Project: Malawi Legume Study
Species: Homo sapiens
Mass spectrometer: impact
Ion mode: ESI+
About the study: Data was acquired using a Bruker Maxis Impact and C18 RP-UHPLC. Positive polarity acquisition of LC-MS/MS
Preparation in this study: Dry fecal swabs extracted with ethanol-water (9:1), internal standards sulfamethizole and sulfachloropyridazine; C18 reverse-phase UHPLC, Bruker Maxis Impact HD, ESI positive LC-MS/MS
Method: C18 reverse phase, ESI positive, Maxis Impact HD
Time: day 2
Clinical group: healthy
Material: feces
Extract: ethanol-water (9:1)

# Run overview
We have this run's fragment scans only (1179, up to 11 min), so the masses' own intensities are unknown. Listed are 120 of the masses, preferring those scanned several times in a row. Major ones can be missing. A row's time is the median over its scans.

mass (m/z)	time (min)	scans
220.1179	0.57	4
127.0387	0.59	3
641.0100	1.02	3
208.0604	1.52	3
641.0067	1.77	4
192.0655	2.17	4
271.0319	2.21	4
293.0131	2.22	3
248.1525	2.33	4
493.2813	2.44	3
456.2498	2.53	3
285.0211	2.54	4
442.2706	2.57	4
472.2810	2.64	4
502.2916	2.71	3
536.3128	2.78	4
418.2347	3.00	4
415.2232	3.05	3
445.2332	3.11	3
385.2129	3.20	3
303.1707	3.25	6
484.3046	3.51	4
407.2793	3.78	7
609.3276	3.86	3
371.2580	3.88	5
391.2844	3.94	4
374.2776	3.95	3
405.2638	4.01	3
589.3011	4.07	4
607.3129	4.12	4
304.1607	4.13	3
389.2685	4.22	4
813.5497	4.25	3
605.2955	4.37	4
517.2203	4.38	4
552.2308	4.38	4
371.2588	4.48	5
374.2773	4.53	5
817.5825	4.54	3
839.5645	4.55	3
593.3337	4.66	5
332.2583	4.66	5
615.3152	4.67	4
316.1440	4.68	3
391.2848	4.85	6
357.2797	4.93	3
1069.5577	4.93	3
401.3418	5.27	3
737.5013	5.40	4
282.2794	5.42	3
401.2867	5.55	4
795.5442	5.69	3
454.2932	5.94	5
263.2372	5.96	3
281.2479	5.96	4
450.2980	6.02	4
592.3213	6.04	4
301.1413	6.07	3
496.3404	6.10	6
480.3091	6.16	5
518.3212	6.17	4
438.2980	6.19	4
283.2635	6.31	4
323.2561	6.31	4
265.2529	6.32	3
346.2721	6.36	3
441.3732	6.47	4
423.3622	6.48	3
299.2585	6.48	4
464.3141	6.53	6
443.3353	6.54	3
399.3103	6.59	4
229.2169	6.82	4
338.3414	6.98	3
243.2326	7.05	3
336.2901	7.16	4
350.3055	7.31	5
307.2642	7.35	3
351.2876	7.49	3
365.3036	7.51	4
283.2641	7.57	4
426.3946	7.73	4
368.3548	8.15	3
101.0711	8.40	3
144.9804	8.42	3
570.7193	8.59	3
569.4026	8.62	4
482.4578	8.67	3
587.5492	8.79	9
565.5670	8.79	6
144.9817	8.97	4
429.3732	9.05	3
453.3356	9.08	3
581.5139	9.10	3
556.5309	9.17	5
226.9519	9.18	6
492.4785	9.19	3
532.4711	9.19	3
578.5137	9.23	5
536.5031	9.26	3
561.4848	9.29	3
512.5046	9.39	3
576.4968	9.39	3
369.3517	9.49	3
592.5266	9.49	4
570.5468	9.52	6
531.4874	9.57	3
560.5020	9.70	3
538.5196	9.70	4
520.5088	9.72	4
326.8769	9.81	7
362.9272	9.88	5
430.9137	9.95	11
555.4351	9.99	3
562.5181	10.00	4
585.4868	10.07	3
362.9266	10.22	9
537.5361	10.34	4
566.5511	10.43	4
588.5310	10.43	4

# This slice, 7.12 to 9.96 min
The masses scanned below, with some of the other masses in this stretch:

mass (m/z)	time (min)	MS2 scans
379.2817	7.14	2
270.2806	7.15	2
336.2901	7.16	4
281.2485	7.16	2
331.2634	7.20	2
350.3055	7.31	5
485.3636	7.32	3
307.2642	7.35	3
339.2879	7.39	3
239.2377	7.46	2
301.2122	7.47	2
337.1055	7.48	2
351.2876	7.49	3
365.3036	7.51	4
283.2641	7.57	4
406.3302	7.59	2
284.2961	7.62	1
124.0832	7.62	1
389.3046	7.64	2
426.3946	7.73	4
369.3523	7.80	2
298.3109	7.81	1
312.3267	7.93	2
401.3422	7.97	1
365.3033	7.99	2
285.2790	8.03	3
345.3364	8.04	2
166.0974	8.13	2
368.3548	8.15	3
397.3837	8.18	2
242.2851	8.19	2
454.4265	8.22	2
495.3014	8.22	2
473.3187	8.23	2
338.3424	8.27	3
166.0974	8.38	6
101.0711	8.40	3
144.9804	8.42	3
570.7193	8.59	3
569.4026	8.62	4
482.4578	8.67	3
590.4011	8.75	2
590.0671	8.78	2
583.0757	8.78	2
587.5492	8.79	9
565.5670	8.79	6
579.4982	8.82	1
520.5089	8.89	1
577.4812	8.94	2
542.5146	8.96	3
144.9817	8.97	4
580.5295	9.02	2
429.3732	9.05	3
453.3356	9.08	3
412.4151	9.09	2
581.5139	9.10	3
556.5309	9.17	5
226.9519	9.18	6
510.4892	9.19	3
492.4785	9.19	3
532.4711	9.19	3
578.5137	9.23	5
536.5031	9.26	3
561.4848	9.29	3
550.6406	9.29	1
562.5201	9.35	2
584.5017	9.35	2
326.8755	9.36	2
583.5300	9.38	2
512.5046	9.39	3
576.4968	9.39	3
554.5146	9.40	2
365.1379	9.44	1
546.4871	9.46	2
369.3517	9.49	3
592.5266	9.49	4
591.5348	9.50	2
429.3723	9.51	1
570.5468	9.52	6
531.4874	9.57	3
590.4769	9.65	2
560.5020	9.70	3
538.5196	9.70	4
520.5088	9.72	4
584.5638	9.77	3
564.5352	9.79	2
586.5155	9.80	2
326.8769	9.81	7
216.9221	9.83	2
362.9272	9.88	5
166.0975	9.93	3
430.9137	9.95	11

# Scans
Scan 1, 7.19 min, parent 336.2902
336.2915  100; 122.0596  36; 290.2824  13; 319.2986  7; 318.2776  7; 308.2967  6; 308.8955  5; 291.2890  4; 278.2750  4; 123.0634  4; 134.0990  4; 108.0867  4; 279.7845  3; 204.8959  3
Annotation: Ion formula C21H38NO2+; adduct and structure open. Estimated probability 0.99.
Annotated peaks: 122.0596 = C7H8NO+ | 290.2824 = C20H36N+ loss of CH2O2 | 308.2967 = C20H38NO+ loss of CO | 318.2776 = C21H36NO+ loss of H2O | 336.2915 = precursor

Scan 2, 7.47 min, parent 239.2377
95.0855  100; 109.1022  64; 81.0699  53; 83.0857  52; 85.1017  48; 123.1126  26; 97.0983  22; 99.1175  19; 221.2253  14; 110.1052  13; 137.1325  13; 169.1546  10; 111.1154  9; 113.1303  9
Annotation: Ion formula C16H31O+; adduct and structure open. Estimated probability 1.00. Class: Fatty Acyls.
Annotated peaks: 81.0699 = C6H9+ loss of C10H22O | 83.0857 = C6H11+ loss of C10H20O | 85.1017 = C6H13+ loss of C10H18O | 95.0855 = C7H11+ loss of C9H20O | 99.1175 = C7H15+ loss of C9H16O | 109.1022 = C8H13+ loss of C8H18O | 137.1325 = C10H17+ loss of C6H14O | 221.2253 = C16H29+ loss of H2O

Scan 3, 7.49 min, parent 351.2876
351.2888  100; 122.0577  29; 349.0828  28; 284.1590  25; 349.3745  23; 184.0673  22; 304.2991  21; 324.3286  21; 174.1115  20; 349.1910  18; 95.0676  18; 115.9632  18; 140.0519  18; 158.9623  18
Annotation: Ion formula C20H40NaO3+; adduct and structure open. This ion alone may not settle the call.

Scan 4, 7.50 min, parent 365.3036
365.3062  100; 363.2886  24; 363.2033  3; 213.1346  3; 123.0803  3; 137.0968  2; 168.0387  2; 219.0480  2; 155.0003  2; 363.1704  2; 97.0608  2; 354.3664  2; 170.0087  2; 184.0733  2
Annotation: Ion formula probably C23H41O3+. This scan alone may not settle the call.

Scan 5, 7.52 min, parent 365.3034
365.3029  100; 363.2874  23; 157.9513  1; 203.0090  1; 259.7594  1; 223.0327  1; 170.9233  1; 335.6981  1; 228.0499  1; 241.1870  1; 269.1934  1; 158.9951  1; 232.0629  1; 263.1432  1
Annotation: Ion formula probably C23H41O3+. This scan alone may not settle the call.

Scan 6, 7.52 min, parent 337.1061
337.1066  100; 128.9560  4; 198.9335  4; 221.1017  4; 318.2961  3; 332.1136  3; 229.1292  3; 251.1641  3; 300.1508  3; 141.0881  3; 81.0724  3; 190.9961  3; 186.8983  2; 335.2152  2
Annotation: Ion formula C18H18NaO5+; adduct and structure open. This ion alone may not settle the call.

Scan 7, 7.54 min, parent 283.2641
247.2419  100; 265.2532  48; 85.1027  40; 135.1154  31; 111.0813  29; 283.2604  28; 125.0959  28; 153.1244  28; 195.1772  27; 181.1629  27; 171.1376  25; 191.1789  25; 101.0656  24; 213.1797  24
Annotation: Ion formula C18H35O2+; adduct and structure open.

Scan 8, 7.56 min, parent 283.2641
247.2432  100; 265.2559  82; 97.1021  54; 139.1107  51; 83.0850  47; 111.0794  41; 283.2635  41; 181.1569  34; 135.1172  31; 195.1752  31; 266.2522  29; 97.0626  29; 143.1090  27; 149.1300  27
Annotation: Ion formula C18H35O2+; adduct and structure open.

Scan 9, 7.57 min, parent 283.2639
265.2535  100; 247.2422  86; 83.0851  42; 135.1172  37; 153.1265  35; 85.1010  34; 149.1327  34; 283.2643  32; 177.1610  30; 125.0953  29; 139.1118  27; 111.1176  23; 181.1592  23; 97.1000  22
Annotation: Ion formula C18H35O2+; adduct and structure open. Estimated probability 1.00.
Annotated peaks: 83.0851 = C6H11+ | 85.1010 = C6H13+ loss of C12H22O2 | 97.1000 = C7H13+ loss of C11H22O2 | 111.1176 = C8H15+ loss of C10H20O2 | 125.0953 = C8H13O+ loss of C10H22O | 135.1172 = C10H15+ | 139.1118 = C9H15O+ loss of C9H20O | 149.1327 = C11H17+ | 153.1265 = C10H17O+ loss of C8H18O | 181.1592 = C12H21O+ loss of C6H14O | 247.2422 = C18H31+ loss of 2 H2O | 265.2535 = C18H33O+ loss of H2O | 283.2643 = precursor

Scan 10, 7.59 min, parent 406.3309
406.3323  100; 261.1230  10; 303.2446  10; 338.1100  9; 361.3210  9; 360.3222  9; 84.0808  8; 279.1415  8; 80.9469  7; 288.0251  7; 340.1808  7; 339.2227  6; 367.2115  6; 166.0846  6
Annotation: Ion formula C25H44NO3+; adduct and structure open. This scan alone may not settle the call.

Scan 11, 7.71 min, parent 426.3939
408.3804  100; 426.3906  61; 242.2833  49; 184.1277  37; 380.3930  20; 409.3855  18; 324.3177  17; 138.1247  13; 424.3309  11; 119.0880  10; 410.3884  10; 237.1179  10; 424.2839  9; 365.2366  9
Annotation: Ion formula C26H52NO3+; adduct and structure open. This scan alone may not settle the call. Estimated probability 0.97.
Annotated peaks: 242.2833 = C16H36N+ loss of C10H16O3 | 408.3804 = C26H50NO2+ loss of H2O | 426.3906 = precursor

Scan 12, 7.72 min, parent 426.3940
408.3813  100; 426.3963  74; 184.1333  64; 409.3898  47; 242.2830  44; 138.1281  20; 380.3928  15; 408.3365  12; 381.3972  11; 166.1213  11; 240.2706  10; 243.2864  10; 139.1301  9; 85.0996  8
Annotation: Ion C26H52NO3+, likely [M+H]+ of C26H51NO3; structure open. Estimated probability 0.96.
Annotated peaks: 138.1281 = C9H16N+ | 166.1213 = C10H16NO+ | 184.1333 = C10H18NO2+ | 242.2830 = C16H36N+ loss of C10H16O3 | 408.3813 = C26H50NO2+ loss of H2O | 426.3963 = precursor
Chance of each structure for C26H51NO3 [M+H]+: CCCCCCCCCCCCCCCCNC(=O)CCCCCCCCC(=O)O (in silico) (18%) | other (82%)

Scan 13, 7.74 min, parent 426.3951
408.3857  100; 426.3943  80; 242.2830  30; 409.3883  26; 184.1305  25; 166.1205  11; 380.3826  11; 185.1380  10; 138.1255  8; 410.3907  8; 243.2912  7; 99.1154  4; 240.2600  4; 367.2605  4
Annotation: Ion formula C26H52NO3+; adduct and structure open. This scan alone may not settle the call. Estimated probability 0.96.
Annotated peaks: 242.2830 = C16H36N+ loss of C10H16O3 | 408.3857 = C26H50NO2+ loss of H2O | 426.3943 = precursor

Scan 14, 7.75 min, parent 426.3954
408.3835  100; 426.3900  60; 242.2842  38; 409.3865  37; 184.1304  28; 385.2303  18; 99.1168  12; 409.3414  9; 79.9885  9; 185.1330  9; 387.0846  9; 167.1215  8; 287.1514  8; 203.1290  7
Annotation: Neutral losses: H2O to 408.3835. Small ions: 99.1168 C7H15+.

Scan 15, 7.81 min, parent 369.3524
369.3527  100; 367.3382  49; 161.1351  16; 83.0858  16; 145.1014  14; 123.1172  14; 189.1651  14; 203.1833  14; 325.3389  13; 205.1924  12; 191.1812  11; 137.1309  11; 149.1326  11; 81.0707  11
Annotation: Ion formula C27H45+; adduct and structure open. This scan alone may not settle the call.

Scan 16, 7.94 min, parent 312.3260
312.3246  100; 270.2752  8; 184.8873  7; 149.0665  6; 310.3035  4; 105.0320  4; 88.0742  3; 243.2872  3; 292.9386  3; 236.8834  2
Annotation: Ion formula probably C20H42NO+.

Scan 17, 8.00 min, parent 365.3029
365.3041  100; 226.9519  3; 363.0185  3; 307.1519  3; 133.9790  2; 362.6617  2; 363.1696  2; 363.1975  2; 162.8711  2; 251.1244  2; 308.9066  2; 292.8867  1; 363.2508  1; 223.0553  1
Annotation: Ion formula probably C21H42NaO3+. This ion alone may not settle the call.

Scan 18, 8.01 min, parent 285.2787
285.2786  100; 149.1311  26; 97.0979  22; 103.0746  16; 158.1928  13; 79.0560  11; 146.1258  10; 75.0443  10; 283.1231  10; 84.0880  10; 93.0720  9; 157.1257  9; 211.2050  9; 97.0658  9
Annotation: Ion formula probably C18H37O2+.

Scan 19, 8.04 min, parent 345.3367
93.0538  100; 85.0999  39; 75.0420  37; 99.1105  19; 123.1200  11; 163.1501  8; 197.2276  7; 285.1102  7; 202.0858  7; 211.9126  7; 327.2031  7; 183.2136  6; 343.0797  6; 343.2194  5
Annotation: Likely the lipid MG O-18:0 (C21H44O3, [M+H]+). This scan alone may not settle the call. Estimated probability 0.82.
Annotated peaks: 85.0999 = C6H13+ | 93.0538 = C3H9O3+

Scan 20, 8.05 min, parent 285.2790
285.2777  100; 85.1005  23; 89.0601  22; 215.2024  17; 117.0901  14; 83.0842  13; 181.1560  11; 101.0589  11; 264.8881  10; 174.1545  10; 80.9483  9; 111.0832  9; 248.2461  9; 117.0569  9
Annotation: Ion formula C18H37O2+; adduct and structure open.

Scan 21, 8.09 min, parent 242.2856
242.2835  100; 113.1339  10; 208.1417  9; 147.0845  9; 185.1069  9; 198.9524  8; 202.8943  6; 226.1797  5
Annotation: Ion formula probably C16H36N+. This scan alone may not settle the call.

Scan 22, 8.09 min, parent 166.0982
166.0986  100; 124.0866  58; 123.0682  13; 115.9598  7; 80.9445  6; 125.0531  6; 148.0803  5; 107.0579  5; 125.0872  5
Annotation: Ion C8H12N3O+, likely [M+H]+ of C8H11N3O; structure open. This scan alone may not settle the call. Estimated probability 0.87.
Annotated peaks: 123.0682 = C7H9NO+• | 124.0866 = C6H10N3+ loss of C2H2O | 166.0986 = precursor
Chance of each structure for C8H11N3O [M+H]+: N-(4,6-dimethylpyrimidin-2-yl)acetamide, CC(=O)Nc1nc(C)cc(C)n1 (15%) | other (85%)

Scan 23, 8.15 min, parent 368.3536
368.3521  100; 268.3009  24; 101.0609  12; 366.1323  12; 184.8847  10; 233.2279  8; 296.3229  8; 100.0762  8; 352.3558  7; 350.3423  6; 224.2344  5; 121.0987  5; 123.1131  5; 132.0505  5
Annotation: Ion formula probably C23H46NO2+.

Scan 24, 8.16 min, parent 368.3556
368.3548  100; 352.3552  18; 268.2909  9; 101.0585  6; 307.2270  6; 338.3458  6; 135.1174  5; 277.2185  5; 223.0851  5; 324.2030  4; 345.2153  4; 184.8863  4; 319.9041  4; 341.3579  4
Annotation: Neutral losses: CH2O to 338.3458. Small ions: 135.1174 C10H15+.

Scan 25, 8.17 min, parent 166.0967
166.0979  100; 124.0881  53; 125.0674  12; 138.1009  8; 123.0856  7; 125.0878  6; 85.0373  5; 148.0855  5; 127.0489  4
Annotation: Ion formula probably C8H12N3O+. This scan alone may not settle the call.

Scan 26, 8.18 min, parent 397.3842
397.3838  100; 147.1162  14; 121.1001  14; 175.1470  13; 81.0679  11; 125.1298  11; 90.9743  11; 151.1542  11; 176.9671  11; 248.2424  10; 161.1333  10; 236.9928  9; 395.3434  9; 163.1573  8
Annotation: Ion formula probably C29H49+. This scan alone may not settle the call.

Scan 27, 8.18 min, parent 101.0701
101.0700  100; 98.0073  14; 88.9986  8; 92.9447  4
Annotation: Ion C4H9N2O+, likely [M+H]+ of C4H8N2O; structure open.

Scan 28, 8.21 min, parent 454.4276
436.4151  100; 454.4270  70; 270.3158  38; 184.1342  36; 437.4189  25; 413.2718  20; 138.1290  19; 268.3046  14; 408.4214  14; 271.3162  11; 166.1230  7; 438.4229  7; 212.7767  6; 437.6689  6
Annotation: Ion formula C28H56NO3+; adduct and structure open. This scan alone may not settle the call. Estimated probability 0.93.
Annotated peaks: 166.1230 = C10H16NO+ | 184.1342 = C10H18NO2+ | 270.3158 = C18H40N+ loss of C10H16O3 | 408.4214 = C27H54NO+ loss of CH2O2 | 436.4151 = C28H54NO2+ loss of H2O | 454.4270 = precursor

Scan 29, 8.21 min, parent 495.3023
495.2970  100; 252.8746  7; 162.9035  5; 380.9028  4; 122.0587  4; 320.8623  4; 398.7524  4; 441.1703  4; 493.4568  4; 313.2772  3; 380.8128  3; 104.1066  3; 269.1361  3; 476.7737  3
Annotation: Ion formula C29H45NaO3P+; adduct and structure open. This ion alone may not settle the call.

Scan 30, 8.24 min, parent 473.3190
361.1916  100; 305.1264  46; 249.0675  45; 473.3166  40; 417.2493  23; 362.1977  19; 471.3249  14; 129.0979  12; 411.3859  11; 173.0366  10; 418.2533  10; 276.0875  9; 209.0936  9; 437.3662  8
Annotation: Ion C29H46O3P+, likely [M+H]+ of C29H45O3P; structure open. Estimated probability 0.75. Class: Benzene and substituted derivatives. This scan alone may not settle the call.
Annotated peaks: 173.0366 = C7H10O3P+ | 249.0675 = C13H14O3P+ | 361.1916 = C21H30O3P+ loss of C8H16 | 473.3166 = precursor
Chance of each structure for C29H45O3P [M+H]+: bis(2,4-ditert-butylphenyl) methyl phosphite, COP(Oc1ccc(C(C)(C)C)cc1C(C)(C)C)Oc1ccc(C(C)(C)C)cc1C(C)(C)C (17%) | CC(C)(C)c1ccc(OP(C)(=O)Oc2ccc(C(C)(C)C)cc2C(C)(C)C)c(C(C)(C)C)c1 (15%) | other (68%)

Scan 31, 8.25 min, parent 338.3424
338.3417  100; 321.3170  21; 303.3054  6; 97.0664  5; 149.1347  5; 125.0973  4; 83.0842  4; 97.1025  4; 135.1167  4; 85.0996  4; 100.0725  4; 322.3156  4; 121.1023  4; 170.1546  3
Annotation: A weak lead: FA 22:1 amide, C22H43NO, [M+H]+. Estimated probability 0.54.
Annotated peaks: 83.0842 = C6H11+ | 135.1167 = C10H15+ | 170.1546 = C10H20NO+ loss of C12H24 | 303.3054 = C22H39+ loss of H2O + NH3 | 321.3170 = C22H41O+ loss of NH3 | 338.3417 = precursor

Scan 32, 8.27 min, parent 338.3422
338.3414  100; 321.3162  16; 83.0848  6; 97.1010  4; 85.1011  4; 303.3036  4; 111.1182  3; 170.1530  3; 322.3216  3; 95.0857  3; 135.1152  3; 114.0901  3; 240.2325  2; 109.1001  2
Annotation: Ion C22H44NO+, likely [M+H]+ of C22H43NO; structure open. Estimated probability 0.96. Class: Fatty Acyls.
Annotated peaks: 83.0848 = C6H11+ | 85.1011 = C6H13+ | 95.0857 = C7H11+ | 97.1010 = C7H13+ | 109.1001 = C8H13+ | 114.0901 = C6H12NO+ | 170.1530 = C10H20NO+ loss of C12H24 | 240.2325 = C15H30NO+ loss of C7H14 | 303.3036 = C22H39+ loss of H2O + NH3 | 321.3162 = C22H41O+ loss of NH3 | 338.3414 = precursor

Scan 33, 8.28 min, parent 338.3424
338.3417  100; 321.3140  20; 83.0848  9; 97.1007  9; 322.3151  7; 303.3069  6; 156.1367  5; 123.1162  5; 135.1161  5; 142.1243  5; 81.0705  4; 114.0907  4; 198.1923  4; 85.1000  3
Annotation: Ion C22H44NO+, likely [M+H]+ of C22H43NO; structure open. Estimated probability 0.91. Class: Fatty Acyls.
Annotated peaks: 81.0705 = C6H9+ | 83.0848 = C6H11+ | 85.1000 = C6H13+ | 97.1007 = C7H13+ | 114.0907 = C6H12NO+ | 123.1162 = C9H15+ | 135.1161 = C10H15+ | 321.3140 = C22H41O+ loss of NH3 | 338.3417 = precursor

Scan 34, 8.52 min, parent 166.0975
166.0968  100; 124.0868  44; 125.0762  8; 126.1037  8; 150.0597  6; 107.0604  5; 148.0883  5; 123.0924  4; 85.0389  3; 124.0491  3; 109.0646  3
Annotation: Ion C8H12N3O+, likely [M+H]+ of C8H11N3O; structure open. Estimated probability 0.94.
Annotated peaks: 85.0389 = C3H5N2O+ loss of C5H7N | 107.0604 = C6H7N2+ loss of C2H5NO | 109.0646 = C7H9O+ loss of CH3N3 | 123.0924 = C7H11N2+ loss of HNCO | 124.0868 = C6H10N3+ loss of C2H2O | 166.0968 = precursor
Chance of each structure for C8H11N3O [M+H]+: N-(1H-imidazol-2-yl)-3-methylbut-2-enamide, CC(C)=CC(=O)Nc1ncc[nH]1 (26%) | N-(4,6-dimethylpyrimidin-2-yl)acetamide, CC(=O)Nc1nc(C)cc(C)n1 (8%) | other (66%)

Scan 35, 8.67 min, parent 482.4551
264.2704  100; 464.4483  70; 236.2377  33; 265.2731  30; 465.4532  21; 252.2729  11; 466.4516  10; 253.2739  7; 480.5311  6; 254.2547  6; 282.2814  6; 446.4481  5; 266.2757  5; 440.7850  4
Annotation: Level 3: Cer 30:1;O2 | C30H59NO3 | [M+H]+.
Annotated peaks: 236.2377 = C16H30N+ | 464.4483 = C30H58NO2+ loss of H2O

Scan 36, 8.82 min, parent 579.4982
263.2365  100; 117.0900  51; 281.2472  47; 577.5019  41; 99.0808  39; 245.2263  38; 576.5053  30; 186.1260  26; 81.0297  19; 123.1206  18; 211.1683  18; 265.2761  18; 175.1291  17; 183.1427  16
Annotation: Ion formula C36H67O5+; adduct and structure open. Estimated probability 0.93.
Annotated peaks: 99.0808 = C6H11O+ | 117.0900 = C6H13O2+ | 211.1683 = C13H23O2+ | 245.2263 = C18H29+ | 263.2365 = C18H31O+ | 281.2472 = C18H33O2+
Chance of each structure for C36H66O5 [M+H]+: CCCCCCC(O)CC=CCCCCCCCC(=O)OC(CC=CCCCCCCCC(=O)O)CCCCCC (7%) | CCCCCC=CCCC(CCCCCCCC(=O)O)OC(CCC=CCCCCC)CCCCCCCC(=O)O (4%) | CCCCCCC(O)CC=CCCCCCCCC(=O)OC(=O)CCCCCCCC=CCC(O)CCCCCC (4%) | other (85%)

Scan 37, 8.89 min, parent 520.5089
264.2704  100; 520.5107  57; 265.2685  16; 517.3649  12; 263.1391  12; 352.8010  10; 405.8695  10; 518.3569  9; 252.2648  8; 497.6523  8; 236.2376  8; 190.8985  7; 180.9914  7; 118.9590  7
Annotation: [M+H-H2O]+ of Cer 18:1;O2/16:0, C34H67NO3 (rule-based lipid annotation).
Annotated peaks: 236.2376 = C16H30N+ | 520.5107 = precursor

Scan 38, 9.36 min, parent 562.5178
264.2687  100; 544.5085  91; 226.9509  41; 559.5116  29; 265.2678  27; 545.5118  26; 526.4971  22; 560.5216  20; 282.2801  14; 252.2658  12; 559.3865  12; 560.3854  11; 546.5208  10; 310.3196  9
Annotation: ceramide; Cer 18:1;O2/18:2; C36H67NO3; [M+H]+.
Annotated peaks: 264.2687 = C18H34N+ | 282.2801 = C18H36NO+ | 526.4971 = C36H64NO+ loss of 2 H2O | 544.5085 = C36H66NO2+ loss of H2O

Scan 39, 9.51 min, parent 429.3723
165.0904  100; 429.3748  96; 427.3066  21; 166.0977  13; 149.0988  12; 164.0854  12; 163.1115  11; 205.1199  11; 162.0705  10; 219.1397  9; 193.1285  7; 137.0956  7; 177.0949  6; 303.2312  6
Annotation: Ion formula C29H49O2+; adduct and structure open. Estimated probability 0.99.
Annotated peaks: 137.0956 = C9H13O+ | 163.1115 = C11H15O+ | 165.0904 = C10H13O2+ | 166.0977 = C10H14O2+• | 303.2312 = C20H31O2+ loss of C9H18 | 429.3748 = precursor

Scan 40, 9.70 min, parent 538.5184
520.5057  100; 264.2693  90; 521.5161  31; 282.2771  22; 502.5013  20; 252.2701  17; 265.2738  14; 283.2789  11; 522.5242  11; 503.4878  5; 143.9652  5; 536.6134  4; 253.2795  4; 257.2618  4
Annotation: Cer 18:1;O2/16:0, C34H67NO3, [M+H]+; ceramide by its class-specific fragments.
Annotated peaks: 252.2701 = C17H34N+ | 264.2693 = C18H34N+ | 282.2771 = C18H36NO+ | 502.5013 = C34H64NO+ loss of 2 H2O | 520.5057 = C34H66NO2+ loss of H2O

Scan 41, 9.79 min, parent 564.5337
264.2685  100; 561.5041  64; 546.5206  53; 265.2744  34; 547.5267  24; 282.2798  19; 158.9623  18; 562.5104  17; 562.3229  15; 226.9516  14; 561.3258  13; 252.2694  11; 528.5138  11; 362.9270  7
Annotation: Lipid: Cer 18:1;O2/18:1 (C36H69NO3, [M+H]+). Double-bond positions are not determined.
Annotated peaks: 252.2694 = C17H34N+ | 264.2685 = C18H34N+ | 282.2798 = C18H36NO+ | 528.5138 = C36H66NO+ loss of 2 H2O | 546.5206 = C36H68NO2+ loss of H2O

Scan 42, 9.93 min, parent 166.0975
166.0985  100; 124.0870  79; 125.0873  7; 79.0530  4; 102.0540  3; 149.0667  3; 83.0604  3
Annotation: Ion C8H12N3O+, likely [M+H]+ of C8H11N3O; structure open. Estimated probability 0.95. Class: Organonitrogen compounds.
Annotated peaks: 79.0530 = C6H7+ loss of C2H5N3O | 124.0870 = C6H10N3+ loss of C2H2O | 166.0985 = precursor
Chance of each structure for C8H11N3O [M+H]+: N-(2,5-dimethylpyrimidin-4-yl)acetamide, CC(=O)Nc1nc(C)ncc1C (in silico) (8%) | N-(2,6-dimethylpyrimidin-4-yl)acetamide, CC(=O)Nc1cc(C)nc(C)n1 (in silico) (6%) | N-(4,6-dimethylpyrimidin-2-yl)acetamide, CC(=O)Nc1nc(C)cc(C)n1 (6%) | other (80%)

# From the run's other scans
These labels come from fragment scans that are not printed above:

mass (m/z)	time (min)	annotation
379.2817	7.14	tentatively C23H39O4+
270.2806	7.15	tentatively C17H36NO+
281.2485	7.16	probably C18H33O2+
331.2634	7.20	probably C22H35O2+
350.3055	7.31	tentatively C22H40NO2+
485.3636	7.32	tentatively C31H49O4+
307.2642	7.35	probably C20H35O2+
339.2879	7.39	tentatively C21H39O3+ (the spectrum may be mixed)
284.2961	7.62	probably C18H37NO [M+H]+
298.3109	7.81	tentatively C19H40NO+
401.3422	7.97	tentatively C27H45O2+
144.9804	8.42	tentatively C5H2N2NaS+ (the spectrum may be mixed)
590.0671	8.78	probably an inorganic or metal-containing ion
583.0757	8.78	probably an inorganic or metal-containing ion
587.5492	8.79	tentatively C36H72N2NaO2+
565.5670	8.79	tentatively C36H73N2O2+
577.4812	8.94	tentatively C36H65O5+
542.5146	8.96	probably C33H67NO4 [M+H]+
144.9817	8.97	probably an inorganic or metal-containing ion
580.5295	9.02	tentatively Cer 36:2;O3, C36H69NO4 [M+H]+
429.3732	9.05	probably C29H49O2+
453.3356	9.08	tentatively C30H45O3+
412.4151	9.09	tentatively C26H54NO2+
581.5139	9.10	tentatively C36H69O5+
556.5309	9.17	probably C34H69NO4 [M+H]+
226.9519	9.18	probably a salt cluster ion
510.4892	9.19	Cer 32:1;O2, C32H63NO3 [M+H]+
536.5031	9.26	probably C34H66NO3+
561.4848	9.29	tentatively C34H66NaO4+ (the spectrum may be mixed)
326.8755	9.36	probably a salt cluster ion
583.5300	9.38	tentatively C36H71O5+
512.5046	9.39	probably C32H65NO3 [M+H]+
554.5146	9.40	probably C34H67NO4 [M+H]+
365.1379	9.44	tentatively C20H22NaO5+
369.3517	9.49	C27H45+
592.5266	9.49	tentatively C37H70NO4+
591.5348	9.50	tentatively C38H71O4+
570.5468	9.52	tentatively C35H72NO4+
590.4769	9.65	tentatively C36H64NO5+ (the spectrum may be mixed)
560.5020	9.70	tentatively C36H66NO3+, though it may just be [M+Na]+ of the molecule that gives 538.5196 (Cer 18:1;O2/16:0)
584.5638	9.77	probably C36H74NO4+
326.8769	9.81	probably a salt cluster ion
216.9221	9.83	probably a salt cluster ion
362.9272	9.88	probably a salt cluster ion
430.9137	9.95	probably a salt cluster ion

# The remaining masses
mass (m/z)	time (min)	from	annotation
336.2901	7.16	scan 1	C21H38NO2+
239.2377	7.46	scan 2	C16H31O+
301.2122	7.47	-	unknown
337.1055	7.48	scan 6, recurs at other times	probably C18H18NaO5+ (perhaps background, or a peak's tail)
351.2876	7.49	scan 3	probably C20H40NaO3+
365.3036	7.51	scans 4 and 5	tentatively C23H41O3+
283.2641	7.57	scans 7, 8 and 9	probably C18H35O2+
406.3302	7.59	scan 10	probably C25H44NO3+
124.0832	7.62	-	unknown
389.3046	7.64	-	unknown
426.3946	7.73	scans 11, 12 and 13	probably C26H51NO3 [M+H]+
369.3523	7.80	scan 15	probably C27H45+
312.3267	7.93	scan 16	tentatively C20H42NO+
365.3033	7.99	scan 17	tentatively C21H42NaO3+
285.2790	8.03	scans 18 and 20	tentatively C18H37O2+
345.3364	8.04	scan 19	likely MG O-18:0, C21H44O3 [M+H]+
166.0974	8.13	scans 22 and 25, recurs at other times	probably C8H11N3O [M+H]+ (perhaps background, or a peak's tail)
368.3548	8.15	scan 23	tentatively C23H46NO2+
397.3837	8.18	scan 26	tentatively C29H49+
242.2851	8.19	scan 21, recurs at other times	tentatively C16H36N+ (perhaps background, or a peak's tail)
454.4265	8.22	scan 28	probably C28H56NO3+
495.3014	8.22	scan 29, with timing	probably [M+Na]+ of the molecule that gives 473.3187 (C29H45O3P)
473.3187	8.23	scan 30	probably C29H45O3P [M+H]+
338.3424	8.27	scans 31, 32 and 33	tentatively FA 22:1 amide, C22H43NO [M+H]+, usually a lab contaminant
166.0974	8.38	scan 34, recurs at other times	probably C8H11N3O [M+H]+ (perhaps background, or a peak's tail)
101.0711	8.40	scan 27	probably C4H8N2O [M+H]+
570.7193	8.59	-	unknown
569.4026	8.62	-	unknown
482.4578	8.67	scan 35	Cer 30:1;O2, C30H59NO3 [M+H]+
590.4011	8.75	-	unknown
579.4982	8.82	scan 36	C36H67O5+
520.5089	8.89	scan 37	Cer 18:1;O2/16:0, C34H67NO3 [M+H-H2O]+
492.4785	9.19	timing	probably [M+H-H2O]+ of the molecule that gives 510.4892 (Cer 32:1;O2)
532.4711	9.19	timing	probably [M+Na]+ of the molecule that gives 510.4892 (Cer 32:1;O2)
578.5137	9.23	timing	probably [M+Na]+ of the molecule that gives 556.5309 (C34H69NO4)
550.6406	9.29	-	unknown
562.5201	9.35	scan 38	Cer 18:1;O2/18:2, C36H67NO3 [M+H]+
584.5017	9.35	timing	probably [M+Na]+ of the molecule that gives 562.5201 (Cer 18:1;O2/18:2)
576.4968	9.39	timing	probably [M+Na]+ of the molecule that gives 554.5146 (C34H67NO4)
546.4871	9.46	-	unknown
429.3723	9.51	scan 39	C29H49O2+
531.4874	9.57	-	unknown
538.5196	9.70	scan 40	Cer 18:1;O2/16:0, C34H67NO3 [M+H]+
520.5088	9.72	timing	probably [M+H-H2O]+ of the molecule that gives 538.5196 (Cer 18:1;O2/16:0)
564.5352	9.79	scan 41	Cer 18:1;O2/18:1, C36H69NO3 [M+H]+
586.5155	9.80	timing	probably [M+Na]+ of the molecule that gives 564.5352 (Cer 18:1;O2/18:1)
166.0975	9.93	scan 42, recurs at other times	probably C8H11N3O [M+H]+ (perhaps background, or a peak's tail)

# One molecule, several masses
- At 8.23 min, 2 masses probably come from one molecule, C29H45O3P: 473.3187 [M+H]+ and 495.3014 [M+Na]+.
- At 9.17 min, 2 masses probably come from one molecule, C34H69NO4: 556.5309 [M+H]+ and 578.5137 [M+Na]+.
- At 9.19 min, 3 masses probably come from one molecule, Cer 32:1;O2 (C32H63NO3): 510.4892 [M+H]+, 532.4711 [M+Na]+ and 492.4785 [M+H-H2O]+.
- At 9.35 min, 2 masses probably come from one molecule, Cer 18:1;O2/18:2 (C36H67NO3): 562.5201 [M+H]+ and 584.5017 [M+Na]+.
- At 9.40 min, 2 masses probably come from one molecule, C34H67NO4: 554.5146 [M+H]+ and 576.4968 [M+Na]+.
- At 9.70 min, 2 masses probably come from one molecule, Cer 18:1;O2/16:0 (C34H67NO3): 538.5196 [M+H]+ and 520.5088 [M+H-H2O]+.
- At 9.79 min, 2 masses probably come from one molecule, Cer 18:1;O2/18:1 (C36H69NO3): 564.5352 [M+H]+ and 586.5155 [M+Na]+.